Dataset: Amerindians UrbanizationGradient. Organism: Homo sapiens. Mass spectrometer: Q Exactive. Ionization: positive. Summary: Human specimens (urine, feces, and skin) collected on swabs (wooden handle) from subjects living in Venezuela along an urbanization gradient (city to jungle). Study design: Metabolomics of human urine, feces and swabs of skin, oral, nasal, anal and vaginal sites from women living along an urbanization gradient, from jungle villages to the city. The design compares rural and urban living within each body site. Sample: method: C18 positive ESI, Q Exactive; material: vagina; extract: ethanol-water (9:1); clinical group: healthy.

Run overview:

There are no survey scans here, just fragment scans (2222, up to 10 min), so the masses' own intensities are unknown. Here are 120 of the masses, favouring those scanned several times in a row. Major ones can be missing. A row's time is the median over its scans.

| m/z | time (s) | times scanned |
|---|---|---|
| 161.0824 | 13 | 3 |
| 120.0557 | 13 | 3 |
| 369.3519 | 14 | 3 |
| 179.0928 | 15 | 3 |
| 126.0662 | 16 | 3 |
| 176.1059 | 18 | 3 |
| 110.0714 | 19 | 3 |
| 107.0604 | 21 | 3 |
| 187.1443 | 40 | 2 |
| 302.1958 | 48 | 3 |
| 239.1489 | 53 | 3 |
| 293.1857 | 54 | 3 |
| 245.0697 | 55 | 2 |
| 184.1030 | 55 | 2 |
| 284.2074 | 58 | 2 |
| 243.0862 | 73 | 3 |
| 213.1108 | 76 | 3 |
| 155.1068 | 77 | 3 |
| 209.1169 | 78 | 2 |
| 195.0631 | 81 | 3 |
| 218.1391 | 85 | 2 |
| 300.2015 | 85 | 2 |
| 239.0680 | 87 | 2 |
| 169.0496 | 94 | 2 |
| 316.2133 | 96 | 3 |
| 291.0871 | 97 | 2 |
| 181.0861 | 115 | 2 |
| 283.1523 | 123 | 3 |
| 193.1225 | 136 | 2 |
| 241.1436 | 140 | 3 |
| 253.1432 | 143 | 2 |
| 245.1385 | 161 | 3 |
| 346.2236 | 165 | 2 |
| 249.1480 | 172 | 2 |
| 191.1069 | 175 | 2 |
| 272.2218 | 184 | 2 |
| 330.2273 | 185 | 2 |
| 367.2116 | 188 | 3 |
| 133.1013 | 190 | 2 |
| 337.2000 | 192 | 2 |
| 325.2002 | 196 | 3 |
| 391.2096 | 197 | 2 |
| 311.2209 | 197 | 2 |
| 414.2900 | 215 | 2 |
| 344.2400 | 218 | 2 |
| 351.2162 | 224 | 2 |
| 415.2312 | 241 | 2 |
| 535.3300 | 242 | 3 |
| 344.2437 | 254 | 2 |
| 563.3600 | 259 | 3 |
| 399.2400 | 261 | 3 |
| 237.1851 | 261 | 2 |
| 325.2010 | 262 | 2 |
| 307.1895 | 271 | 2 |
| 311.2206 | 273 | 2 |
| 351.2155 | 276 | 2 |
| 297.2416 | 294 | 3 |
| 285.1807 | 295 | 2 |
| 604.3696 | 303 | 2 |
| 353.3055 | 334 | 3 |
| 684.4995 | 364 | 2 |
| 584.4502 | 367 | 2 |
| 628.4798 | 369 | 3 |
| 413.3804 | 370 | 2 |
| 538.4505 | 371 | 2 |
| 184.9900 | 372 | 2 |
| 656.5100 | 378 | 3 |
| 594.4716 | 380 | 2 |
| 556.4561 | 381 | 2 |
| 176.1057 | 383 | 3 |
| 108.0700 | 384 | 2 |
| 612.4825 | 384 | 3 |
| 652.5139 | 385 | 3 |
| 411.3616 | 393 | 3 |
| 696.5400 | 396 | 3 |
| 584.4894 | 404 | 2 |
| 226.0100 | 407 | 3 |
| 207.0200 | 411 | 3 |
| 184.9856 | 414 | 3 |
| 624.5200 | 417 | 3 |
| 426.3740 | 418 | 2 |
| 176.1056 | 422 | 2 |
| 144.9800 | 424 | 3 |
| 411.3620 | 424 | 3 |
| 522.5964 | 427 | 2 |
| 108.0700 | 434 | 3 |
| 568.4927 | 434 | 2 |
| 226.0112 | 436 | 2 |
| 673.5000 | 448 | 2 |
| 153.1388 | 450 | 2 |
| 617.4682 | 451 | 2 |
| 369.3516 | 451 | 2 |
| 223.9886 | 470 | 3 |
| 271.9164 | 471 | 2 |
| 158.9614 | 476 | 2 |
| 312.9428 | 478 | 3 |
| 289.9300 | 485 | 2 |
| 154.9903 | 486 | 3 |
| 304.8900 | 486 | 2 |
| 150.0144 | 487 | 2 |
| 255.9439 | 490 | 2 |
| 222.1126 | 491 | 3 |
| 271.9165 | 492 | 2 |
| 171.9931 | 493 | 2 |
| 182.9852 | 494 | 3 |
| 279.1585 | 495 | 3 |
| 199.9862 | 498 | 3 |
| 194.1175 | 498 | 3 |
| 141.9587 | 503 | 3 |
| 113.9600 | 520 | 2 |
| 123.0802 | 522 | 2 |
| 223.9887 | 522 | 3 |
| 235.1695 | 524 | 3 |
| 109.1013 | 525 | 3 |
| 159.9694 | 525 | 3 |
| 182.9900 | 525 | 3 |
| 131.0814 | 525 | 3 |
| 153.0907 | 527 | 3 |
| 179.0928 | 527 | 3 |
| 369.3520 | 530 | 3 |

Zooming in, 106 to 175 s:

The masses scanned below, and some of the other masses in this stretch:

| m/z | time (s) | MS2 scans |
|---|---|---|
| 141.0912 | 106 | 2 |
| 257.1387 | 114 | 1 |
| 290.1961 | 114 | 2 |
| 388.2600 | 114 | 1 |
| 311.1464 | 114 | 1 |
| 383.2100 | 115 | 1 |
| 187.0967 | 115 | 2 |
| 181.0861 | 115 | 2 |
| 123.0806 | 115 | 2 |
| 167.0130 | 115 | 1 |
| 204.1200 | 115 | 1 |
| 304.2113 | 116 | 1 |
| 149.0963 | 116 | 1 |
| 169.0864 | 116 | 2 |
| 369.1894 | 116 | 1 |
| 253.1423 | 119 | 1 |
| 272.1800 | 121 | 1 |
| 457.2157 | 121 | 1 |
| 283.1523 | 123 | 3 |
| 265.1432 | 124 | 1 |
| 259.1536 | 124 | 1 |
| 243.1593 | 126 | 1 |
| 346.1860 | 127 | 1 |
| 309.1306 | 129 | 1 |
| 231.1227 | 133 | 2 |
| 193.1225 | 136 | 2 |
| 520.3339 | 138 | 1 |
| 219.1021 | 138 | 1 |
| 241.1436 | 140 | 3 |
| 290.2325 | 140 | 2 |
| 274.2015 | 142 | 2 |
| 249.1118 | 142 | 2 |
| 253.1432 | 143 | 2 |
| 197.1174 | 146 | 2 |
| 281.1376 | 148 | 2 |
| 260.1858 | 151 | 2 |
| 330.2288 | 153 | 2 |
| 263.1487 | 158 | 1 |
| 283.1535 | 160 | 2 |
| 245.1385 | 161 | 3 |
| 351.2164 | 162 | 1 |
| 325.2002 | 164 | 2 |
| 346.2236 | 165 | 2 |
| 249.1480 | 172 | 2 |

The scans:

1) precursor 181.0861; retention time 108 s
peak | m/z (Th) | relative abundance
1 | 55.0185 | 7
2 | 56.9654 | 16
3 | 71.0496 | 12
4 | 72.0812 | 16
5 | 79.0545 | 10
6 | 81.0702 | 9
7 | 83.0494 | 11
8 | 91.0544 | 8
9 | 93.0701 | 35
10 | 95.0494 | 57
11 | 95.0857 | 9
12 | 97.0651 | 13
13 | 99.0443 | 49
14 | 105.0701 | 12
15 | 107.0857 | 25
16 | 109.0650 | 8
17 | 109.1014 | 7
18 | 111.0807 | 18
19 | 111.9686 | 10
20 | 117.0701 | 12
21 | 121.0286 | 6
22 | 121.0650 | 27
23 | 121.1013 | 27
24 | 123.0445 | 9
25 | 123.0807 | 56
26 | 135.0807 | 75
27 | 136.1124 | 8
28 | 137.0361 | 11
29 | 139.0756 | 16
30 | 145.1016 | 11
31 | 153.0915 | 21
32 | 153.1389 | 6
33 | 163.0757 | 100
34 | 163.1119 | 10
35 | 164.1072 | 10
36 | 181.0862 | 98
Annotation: Ion formula C10H13O3+; adduct and structure open. (p = 1.00).
Peak assignments:
- 55.0185 C3H3O+
- 71.0496 C4H7O+
- 79.0545 C6H7+
- 81.0702 C6H9+
- 83.0494 C5H7O+ loss of C5H6O2
- 91.0544 C7H7+ loss of C3H6O3
- 93.0701 C7H9+ loss of C3H4O3
- 95.0494 C6H7O+ loss of C4H6O2
- 95.0857 C7H11+ loss of C3H2O3
- 97.0651 C6H9O+ loss of C4H4O2
- 99.0443 C5H7O2+ loss of C5H6O
- 105.0701 C8H9+ loss of C2H4O3
- 107.0857 C8H11+ loss of C2H2O3
- 109.0650 C7H9O+ loss of C3H4O2
- 109.1014 C8H13+ loss of C2O3
- 111.0807 C7H11O+ loss of C3H2O2
- 117.0701 C9H9+ loss of CH2O2 + H2O
- 121.0286 C7H5O2+ loss of C3H8O
- 121.0650 C8H9O+ loss of C2H4O2
- 123.0445 C7H7O2+ loss of C3H6O
- 135.0807 C9H11O+ loss of CH2O2
- 139.0756 C8H11O2+ loss of C2H2O
- 153.0915 C9H13O2+ loss of CO
- 163.0757 C10H11O2+ loss of H2O
- 181.0862 precursor

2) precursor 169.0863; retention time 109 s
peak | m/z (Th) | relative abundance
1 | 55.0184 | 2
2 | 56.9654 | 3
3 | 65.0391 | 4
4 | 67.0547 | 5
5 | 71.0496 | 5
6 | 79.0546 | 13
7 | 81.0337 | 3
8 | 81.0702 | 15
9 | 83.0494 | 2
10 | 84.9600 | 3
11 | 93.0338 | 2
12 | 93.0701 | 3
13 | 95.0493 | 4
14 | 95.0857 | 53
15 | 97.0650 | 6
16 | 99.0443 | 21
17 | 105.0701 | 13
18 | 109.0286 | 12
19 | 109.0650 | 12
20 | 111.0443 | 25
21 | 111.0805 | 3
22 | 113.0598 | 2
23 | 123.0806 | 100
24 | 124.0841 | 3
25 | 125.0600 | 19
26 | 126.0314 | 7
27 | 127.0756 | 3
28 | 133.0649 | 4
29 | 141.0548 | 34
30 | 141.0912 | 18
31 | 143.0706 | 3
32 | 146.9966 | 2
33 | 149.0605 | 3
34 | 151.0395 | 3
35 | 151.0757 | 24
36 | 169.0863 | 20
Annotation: Ion formula C9H13O3+; adduct and structure open. (p = 1.00).
Peak assignments:
- 67.0547 C5H7+
- 71.0496 C4H7O+ loss of C5H6O2
- 79.0546 C6H7+ loss of C3H6O3
- 81.0702 C6H9+ loss of C3H4O3
- 95.0857 C7H11+ loss of C2H2O3
- 97.0650 C6H9O+ loss of C3H4O2
- 99.0443 C5H7O2+ loss of C4H6O
- 105.0701 C8H9+ loss of CH2O2 + H2O
- 109.0286 C6H5O2+ loss of C3H8O
- 109.0650 C7H9O+ loss of C2H4O2
- 111.0443 C6H7O2+ loss of C3H6O
- 125.0600 C7H9O2+ loss of C2H4O
- 141.0548 C7H9O3+ loss of C2H4
- 141.0912 C8H13O2+ loss of CO
- 151.0757 C9H11O2+ loss of H2O
- 169.0863 precursor

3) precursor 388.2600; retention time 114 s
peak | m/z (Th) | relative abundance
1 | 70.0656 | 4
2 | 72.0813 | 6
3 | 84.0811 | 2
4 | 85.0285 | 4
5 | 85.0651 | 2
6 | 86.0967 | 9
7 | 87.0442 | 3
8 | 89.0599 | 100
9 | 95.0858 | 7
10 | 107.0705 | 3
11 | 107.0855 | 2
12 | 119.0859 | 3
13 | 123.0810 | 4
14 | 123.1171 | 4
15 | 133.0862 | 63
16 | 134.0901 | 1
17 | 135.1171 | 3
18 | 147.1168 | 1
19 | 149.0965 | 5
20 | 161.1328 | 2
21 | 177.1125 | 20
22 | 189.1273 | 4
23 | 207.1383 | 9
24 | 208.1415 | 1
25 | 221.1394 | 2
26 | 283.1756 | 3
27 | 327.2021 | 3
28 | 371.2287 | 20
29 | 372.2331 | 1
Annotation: Low-mass fragments fit 95.0858 C7H11+, 89.0599 C4H9O2+, 86.0967 C5H12N+, 72.0813 C4H10N+. Often a marker: 89.0599 (polyethylene glycol unit); isomers are possible. No confident formula. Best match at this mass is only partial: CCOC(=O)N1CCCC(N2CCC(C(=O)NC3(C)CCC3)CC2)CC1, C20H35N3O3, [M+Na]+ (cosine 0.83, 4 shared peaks).

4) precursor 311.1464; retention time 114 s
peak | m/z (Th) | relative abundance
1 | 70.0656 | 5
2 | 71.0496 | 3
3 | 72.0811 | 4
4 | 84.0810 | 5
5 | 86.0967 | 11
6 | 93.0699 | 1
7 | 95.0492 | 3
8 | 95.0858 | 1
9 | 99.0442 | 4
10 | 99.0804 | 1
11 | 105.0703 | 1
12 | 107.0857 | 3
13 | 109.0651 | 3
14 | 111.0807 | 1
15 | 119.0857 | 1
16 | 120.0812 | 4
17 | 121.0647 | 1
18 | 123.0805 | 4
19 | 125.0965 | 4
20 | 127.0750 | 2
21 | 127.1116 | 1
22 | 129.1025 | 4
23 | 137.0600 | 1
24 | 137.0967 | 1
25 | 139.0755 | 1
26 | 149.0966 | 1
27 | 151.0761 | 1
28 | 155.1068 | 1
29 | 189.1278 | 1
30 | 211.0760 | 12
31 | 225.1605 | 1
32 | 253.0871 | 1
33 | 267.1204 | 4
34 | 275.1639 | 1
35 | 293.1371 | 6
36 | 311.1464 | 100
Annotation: Mass differences fit H2O to 293.1371. Low-mass fragments fit 120.0812 C8H10N+, 119.0857 C9H11+, 107.0857 C8H11+, 105.0703 C8H9+, 95.0858 C7H11+, 93.0699 C7H9+, 86.0967 C5H12N+, 84.0810 C5H10N+, 72.0811 C4H10N+, 70.0656 C4H8N+. Often a marker: 120.0812 (phenylalanine immonium), 86.0967 (leucine or isoleucine immonium), 84.0810 (lysine or pipecolate immonium); isomers are possible. No confident formula. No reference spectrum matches.

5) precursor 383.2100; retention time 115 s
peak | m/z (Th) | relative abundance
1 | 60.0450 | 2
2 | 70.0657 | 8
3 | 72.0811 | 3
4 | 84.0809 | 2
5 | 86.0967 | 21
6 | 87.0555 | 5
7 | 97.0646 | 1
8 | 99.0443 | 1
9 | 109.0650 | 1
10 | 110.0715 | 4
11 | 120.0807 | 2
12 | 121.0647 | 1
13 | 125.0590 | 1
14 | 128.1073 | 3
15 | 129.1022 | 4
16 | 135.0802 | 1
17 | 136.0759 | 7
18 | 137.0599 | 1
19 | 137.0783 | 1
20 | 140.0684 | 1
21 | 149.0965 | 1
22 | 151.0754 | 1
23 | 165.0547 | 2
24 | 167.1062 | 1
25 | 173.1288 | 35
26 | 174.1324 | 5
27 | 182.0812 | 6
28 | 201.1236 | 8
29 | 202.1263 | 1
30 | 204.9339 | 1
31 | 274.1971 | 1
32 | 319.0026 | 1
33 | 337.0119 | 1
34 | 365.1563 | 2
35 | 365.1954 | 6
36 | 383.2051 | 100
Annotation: Low-mass fragments fit 87.0555 C3H7N2O+, 86.0967 C5H12N+, 84.0809 C5H10N+, 72.0811 C4H10N+, 70.0657 C4H8N+. Often a marker: 86.0967 (leucine or isoleucine immonium), 70.0657 (proline immonium); isomers are possible. No confident formula. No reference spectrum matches.

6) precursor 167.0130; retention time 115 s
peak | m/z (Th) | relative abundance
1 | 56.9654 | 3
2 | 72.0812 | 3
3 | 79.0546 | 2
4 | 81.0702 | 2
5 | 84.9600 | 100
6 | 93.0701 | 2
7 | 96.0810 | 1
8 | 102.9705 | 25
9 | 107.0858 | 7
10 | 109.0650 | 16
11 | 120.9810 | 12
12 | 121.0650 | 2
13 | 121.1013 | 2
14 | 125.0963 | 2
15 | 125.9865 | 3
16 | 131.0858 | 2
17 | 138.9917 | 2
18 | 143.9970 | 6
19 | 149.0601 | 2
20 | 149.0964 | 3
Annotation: Reads as inorganic or metal-containing ion. (p = 0.80)

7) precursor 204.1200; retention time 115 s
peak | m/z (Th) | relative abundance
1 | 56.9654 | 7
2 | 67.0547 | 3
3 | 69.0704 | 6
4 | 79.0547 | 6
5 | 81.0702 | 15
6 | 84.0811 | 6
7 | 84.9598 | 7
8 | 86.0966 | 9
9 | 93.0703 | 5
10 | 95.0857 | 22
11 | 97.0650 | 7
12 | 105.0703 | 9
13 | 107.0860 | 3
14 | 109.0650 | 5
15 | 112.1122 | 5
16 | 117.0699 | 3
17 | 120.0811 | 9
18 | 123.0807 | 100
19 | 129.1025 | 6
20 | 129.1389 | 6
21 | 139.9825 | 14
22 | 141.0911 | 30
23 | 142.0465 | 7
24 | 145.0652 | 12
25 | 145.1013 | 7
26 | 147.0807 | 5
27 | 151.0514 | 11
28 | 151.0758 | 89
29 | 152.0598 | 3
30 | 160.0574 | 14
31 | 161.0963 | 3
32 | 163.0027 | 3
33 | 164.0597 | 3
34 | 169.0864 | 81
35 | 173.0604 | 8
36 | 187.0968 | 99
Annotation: No confident formula. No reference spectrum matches.

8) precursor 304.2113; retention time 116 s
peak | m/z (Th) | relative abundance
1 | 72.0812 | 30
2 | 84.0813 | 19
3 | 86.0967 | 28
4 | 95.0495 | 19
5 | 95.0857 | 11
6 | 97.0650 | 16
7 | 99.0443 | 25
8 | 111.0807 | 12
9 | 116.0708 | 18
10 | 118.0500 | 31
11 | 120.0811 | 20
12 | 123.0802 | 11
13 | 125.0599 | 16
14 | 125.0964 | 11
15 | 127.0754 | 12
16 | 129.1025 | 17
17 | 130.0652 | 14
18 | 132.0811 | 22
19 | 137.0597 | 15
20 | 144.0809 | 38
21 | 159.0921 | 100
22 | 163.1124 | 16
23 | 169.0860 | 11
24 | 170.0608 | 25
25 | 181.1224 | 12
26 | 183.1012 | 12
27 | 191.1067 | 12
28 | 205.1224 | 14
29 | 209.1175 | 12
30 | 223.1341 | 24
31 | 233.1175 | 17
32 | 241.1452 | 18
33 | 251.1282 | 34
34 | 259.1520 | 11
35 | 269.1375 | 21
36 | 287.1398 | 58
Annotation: Ion formula C15H30NO5+; adduct and structure open. (p = 0.92). Class: Fatty Acyls. A better scan would help confirm this.
Peak assignments:
- 72.0812 C4H10N+
- 84.0813 C5H10N+
- 86.0967 C5H12N+
- 95.0495 C6H7O+
- 95.0857 C7H11+
- 97.0650 C6H9O+
- 99.0443 C5H7O2+
- 111.0807 C7H11O+
- 116.0708 C5H10NO2+
- 118.0500 C4H8NO3+
- 120.0811 C8H10N+
- 125.0599 C7H9O2+
- 127.0754 C7H11O2+
- 130.0652 C9H8N+
- 132.0811 C9H10N+
- 137.0597 C8H9O2+
- 144.0809 C10H10N+
- 163.1124 C11H15O+
- 191.1067 C12H15O2+
- 205.1224 C13H17O2+
- 209.1175 C12H17O3+
- 223.1341 C13H19O3+
- 241.1452 C13H21O4+

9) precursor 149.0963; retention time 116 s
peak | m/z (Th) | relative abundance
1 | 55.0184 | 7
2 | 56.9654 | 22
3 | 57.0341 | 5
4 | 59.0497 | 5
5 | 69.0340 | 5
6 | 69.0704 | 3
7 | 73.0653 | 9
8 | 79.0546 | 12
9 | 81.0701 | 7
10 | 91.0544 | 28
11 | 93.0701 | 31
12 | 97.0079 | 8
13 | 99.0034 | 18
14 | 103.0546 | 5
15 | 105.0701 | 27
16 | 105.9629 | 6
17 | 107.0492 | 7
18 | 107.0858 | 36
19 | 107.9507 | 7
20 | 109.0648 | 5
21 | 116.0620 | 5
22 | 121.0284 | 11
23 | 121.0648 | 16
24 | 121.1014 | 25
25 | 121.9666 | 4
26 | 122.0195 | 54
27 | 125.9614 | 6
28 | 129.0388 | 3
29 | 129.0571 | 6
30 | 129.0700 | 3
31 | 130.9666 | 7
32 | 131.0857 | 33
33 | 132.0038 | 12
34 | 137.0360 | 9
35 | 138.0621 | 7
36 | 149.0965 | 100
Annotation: Ion formula C10H13O+; adduct and structure open. (p = 1.00).
Peak assignments:
- 55.0184 C3H3O+ loss of C7H10
- 57.0341 C3H5O+ loss of C7H8
- 59.0497 C3H7O+ loss of C7H6
- 69.0340 C4H5O+ loss of C6H8
- 69.0704 C5H9+ loss of C5H4O
- 73.0653 C4H9O+ loss of C6H4
- 79.0546 C6H7+ loss of C4H6O
- 81.0701 C6H9+ loss of C4H4O
- 91.0544 C7H7+ loss of C3H6O
- 93.0701 C7H9+ loss of C3H4O
- 103.0546 C8H7+ loss of C2H6O
- 105.0701 C8H9+ loss of C2H4O
- 107.0492 C7H7O+ loss of C3H6
- 107.0858 C8H11+ loss of C2H2O
- 109.0648 C7H9O+ loss of C3H4
- 121.0648 C8H9O+ loss of C2H4
- 131.0857 C10H11+ loss of H2O
- 149.0965 precursor

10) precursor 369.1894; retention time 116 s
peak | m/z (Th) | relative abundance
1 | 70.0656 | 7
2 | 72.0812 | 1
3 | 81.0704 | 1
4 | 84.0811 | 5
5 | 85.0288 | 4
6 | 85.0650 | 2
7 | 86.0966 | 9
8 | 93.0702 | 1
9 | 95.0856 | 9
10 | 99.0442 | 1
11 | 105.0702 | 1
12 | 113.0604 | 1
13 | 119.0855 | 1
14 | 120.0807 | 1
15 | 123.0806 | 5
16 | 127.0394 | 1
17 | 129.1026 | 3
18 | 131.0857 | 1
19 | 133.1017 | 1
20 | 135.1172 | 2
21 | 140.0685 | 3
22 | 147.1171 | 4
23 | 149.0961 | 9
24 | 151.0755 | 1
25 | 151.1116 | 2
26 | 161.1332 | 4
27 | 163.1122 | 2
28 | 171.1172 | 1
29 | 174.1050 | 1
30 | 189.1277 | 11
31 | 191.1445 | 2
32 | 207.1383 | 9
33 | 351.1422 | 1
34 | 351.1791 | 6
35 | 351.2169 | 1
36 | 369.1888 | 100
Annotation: Mass differences fit H2O to 351.1791, C6H10O5 to 207.1383, C6H12O6 to 189.1277. Low-mass fragments fit 171.1172 C13H15+, 161.1332 C12H17+, 147.1171 C11H15+, 135.1172 C10H15+, 131.0857 C10H11+, 120.0807 C8H10N+, 119.0855 C9H11+, 113.0604 C6H9O2+, 105.0702 C8H9+, 95.0856 C7H11+, 93.0702 C7H9+, 86.0966 C5H12N+, 85.0288 C4H5O2+, 84.0811 C5H10N+, 81.0704 C6H9+, 72.0812 C4H10N+, 70.0656 C4H8N+. Often a marker: 86.0966 (leucine or isoleucine immonium), 84.0811 (lysine or pipecolate immonium), 70.0656 (proline immonium); isomers are possible. Formula candidates: C14H29N2O9+, score 0.08. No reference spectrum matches.

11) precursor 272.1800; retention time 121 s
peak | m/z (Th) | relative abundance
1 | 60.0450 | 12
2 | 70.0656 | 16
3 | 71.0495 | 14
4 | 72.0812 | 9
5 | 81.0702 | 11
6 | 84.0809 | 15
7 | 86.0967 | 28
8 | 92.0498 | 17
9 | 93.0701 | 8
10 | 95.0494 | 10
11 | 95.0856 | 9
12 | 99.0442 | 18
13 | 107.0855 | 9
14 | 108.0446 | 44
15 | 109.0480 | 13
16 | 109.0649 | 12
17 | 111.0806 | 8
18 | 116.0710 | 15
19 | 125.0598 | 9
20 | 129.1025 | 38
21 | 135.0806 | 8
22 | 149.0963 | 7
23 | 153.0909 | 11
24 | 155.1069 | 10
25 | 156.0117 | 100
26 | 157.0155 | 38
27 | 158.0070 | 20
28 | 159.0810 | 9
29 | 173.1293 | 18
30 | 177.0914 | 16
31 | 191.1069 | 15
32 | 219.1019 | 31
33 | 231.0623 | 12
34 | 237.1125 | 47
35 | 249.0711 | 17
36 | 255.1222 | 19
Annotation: Low-mass fragments fit 107.0855 C8H11+, 95.0856 C7H11+, 93.0701 C7H9+, 86.0967 C5H12N+, 84.0809 C5H10N+, 81.0702 C6H9+, 72.0812 C4H10N+, 70.0656 C4H8N+, 60.0450 C2H6NO+. Often a marker: 86.0967 (leucine or isoleucine immonium), 84.0809 (lysine or pipecolate immonium), 70.0656 (proline immonium); isomers are possible. No confident formula. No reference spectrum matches.

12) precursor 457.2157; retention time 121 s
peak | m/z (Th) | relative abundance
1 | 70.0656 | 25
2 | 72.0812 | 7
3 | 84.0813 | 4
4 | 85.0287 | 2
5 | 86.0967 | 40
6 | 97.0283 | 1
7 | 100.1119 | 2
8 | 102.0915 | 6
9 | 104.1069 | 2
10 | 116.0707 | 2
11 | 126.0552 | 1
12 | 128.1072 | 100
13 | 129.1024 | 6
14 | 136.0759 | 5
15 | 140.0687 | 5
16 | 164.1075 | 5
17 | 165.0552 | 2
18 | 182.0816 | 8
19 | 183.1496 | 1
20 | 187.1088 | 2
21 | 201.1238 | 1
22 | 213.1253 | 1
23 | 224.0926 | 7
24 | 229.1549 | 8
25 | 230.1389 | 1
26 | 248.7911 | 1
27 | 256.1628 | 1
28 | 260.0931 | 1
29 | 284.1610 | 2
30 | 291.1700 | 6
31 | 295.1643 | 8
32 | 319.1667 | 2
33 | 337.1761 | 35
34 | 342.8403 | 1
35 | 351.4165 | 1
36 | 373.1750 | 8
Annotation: Low-mass fragments fit 86.0967 C5H12N+, 72.0812 C4H10N+, 70.0656 C4H8N+. Often a marker: 86.0967 (leucine or isoleucine immonium), 70.0656 (proline immonium); isomers are possible. Formula candidates: C25H33N2O4S+, score 0.15. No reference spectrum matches.

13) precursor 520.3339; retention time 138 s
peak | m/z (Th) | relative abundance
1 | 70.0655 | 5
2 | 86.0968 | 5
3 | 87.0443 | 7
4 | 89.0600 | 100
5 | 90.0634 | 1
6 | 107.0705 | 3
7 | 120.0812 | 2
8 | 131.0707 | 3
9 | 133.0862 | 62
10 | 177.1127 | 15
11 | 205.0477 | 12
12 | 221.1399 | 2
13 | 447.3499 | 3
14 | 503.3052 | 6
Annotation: Ion formula C22H50NO12+; adduct and structure open. (p = 0.98). Class: Organooxygen compounds.
Peak assignments:
- 87.0443 C4H7O2+
- 89.0600 C4H9O2+
- 177.1127 C8H17O4+
- 503.3052 C22H47O12+ loss of NH3

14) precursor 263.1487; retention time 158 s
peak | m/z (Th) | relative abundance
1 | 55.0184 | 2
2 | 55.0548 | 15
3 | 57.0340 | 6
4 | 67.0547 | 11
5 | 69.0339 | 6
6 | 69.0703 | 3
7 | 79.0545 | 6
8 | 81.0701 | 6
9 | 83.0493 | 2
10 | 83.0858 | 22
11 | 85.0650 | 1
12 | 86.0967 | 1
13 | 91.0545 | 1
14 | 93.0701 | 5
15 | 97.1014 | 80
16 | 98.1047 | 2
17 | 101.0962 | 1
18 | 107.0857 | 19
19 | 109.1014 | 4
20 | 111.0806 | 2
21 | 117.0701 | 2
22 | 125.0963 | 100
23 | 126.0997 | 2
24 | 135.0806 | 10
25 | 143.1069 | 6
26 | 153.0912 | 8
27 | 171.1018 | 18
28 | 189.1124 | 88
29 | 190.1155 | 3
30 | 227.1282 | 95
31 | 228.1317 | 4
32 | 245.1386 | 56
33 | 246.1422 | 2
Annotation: Likely the lipid MG 9:1;O2 (C12H22O6, [M+H]+). (p = 0.78).
Peak assignments:
- 55.0548 C4H7+
- 57.0340 C3H5O+
- 67.0547 C5H7+
- 69.0339 C4H5O+
- 79.0545 C6H7+
- 81.0701 C6H9+
- 83.0858 C6H11+
- 93.0701 C7H9+
- 97.1014 C7H13+
- 107.0857 C8H11+
- 135.0806 C9H11O+
- 143.1069 C8H15O2+
- 153.0912 C9H13O2+
- 171.1018 C9H15O3+ loss of C3H8O3
- 189.1124 C9H17O4+ loss of C3H6O2
- 227.1282 C12H19O4+ loss of 2 H2O
- 245.1386 C12H21O5+ loss of H2O

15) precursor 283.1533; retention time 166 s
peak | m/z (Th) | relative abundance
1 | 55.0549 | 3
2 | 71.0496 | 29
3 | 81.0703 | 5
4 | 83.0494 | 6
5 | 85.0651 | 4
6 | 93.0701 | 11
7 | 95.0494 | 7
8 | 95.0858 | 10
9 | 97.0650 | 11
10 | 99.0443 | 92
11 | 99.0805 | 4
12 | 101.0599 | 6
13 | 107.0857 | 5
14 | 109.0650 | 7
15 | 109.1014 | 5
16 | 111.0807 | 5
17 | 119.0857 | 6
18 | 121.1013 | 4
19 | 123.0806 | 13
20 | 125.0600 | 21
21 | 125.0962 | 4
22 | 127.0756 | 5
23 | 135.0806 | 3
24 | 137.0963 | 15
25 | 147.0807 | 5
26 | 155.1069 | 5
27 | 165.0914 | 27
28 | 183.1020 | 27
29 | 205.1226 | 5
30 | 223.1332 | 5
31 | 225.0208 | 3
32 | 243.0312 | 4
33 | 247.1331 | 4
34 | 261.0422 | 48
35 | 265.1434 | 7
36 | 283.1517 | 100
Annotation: Mass differences fit C6H10O4 to 137.0963. Low-mass fragments fit 119.0857 C9H11+, 109.1014 C8H13+, 107.0857 C8H11+, 95.0858 C7H11+, 93.0701 C7H9+, 81.0703 C6H9+. No confident formula. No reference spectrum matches.

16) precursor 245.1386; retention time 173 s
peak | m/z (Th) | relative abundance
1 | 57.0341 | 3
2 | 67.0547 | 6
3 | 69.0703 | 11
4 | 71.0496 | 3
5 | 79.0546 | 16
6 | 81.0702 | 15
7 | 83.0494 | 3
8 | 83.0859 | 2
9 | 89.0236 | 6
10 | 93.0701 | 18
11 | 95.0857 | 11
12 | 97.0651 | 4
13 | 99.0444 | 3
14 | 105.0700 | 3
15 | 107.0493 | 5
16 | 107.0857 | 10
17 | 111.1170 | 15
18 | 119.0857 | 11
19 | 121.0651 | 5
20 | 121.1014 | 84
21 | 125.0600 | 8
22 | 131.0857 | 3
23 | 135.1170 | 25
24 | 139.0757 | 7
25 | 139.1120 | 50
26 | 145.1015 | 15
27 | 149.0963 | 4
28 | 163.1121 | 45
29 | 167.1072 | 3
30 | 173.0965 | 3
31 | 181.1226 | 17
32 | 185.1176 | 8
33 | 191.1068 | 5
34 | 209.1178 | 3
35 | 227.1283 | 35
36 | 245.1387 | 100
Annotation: This mass peaks at the same time as that of scan 14, and together they fit one molecule, C12H22O6, as [M+H]+ there and [M+H-H2O]+ here. The ion is then C12H21O5+.
Chance of each structure for C12H20O5 [M+H]+:
- Pandangolide 1a, CC1CCCCCC(O)C(=O)C(O)CC(=O)O1, p=0.09
- 6-[5-(carboxymethyl)oxolan-2-yl]hexanoic acid, O=C(O)CCCCCC1CCC(CC(=O)O)O1, p=0.05
- O=C(O)CCCCCCCC1OC(=O)CC1O, p=0.03
- none of these, p=0.83
Peak assignments:
- 67.0547 C5H7+
- 69.0703 C5H9+
- 79.0546 C6H7+
- 81.0702 C6H9+
- 89.0236 C3H5O3+
- 93.0701 C7H9+
- 95.0857 C7H11+
- 97.0651 C6H9O+
- 107.0493 C7H7O+
- 107.0857 C8H11+
- 111.1170 C8H15+
- 119.0857 C9H11+
- 121.0651 C8H9O+
- 125.0600 C7H9O2+
- 135.1170 C10H15+
- 139.0757 C8H11O2+
- 139.1120 C9H15O+
- 145.1015 C11H13+
- 149.0963 C10H13O+
- 163.1121 C11H15O+
- 167.1072 C10H15O2+ loss of C2H6O3
- 181.1226 C11H17O2+ loss of CH2O2 + H2O
- 185.1176 C10H17O3+ loss of C2H4O2
- 191.1068 C12H15O2+ loss of 3 H2O
- 227.1283 C12H19O4+ loss of H2O
- 245.1387 precursor

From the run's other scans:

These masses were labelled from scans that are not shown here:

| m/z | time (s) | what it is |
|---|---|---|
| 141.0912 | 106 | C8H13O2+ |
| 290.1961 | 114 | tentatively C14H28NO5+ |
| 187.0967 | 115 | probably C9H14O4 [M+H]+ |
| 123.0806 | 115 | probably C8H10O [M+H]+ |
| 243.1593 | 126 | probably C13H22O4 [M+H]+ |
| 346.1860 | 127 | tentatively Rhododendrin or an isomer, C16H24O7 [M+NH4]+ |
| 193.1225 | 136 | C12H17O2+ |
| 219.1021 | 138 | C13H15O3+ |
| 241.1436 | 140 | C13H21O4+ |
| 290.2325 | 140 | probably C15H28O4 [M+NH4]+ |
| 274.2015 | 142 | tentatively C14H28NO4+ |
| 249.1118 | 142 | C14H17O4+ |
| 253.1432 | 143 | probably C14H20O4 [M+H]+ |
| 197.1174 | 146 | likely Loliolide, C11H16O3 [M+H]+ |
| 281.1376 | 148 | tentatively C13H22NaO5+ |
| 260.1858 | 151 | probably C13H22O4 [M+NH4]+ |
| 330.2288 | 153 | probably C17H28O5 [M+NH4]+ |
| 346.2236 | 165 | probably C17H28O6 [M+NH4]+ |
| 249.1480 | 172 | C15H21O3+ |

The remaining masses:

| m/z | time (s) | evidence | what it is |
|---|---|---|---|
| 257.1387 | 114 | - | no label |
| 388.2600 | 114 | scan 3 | no label |
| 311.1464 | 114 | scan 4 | no label |
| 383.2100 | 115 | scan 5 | no label |
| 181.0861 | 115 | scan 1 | C10H13O3+ |
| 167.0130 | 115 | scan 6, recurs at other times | probably an inorganic or metal-containing ion (perhaps background, or a peak's tail) |
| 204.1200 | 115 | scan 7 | no label |
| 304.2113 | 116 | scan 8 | probably C15H30NO5+ |
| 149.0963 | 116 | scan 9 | C10H13O+ |
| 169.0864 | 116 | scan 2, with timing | probably [M+H-H2O]+ of the molecule that gives 187.0967 (C9H14O4) |
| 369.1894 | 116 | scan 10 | no label |
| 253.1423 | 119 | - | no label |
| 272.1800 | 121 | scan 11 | no label |
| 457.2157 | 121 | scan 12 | no label |
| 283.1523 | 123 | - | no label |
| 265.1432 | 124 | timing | probably [M+Na]+ of the molecule that gives 243.1593 (C13H22O4) |
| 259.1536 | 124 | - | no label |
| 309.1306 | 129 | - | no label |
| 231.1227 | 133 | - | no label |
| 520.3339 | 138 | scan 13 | C22H50NO12+ |
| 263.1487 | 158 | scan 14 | likely MG 9:1;O2, C12H22O6 [M+H]+ |
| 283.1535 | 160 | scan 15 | no label |
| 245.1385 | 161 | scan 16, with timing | probably [M+H-H2O]+ of the molecule that gives 263.1487 (likely MG 9:1;O2) |
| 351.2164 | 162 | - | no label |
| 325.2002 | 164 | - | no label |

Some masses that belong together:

- At 115 s, 2 masses probably come from one molecule, C9H14O4: 187.0967 [M+H]+ and 169.0864 [M+H-H2O]+.
- At 126 s, 2 masses probably come from one molecule, C13H22O4: 243.1593 [M+H]+ and 265.1432 [M+Na]+.
- At 158 s, 2 masses probably come from one molecule, likely MG 9:1;O2 (C12H22O6): 263.1487 [M+H]+ and 245.1385 [M+H-H2O]+.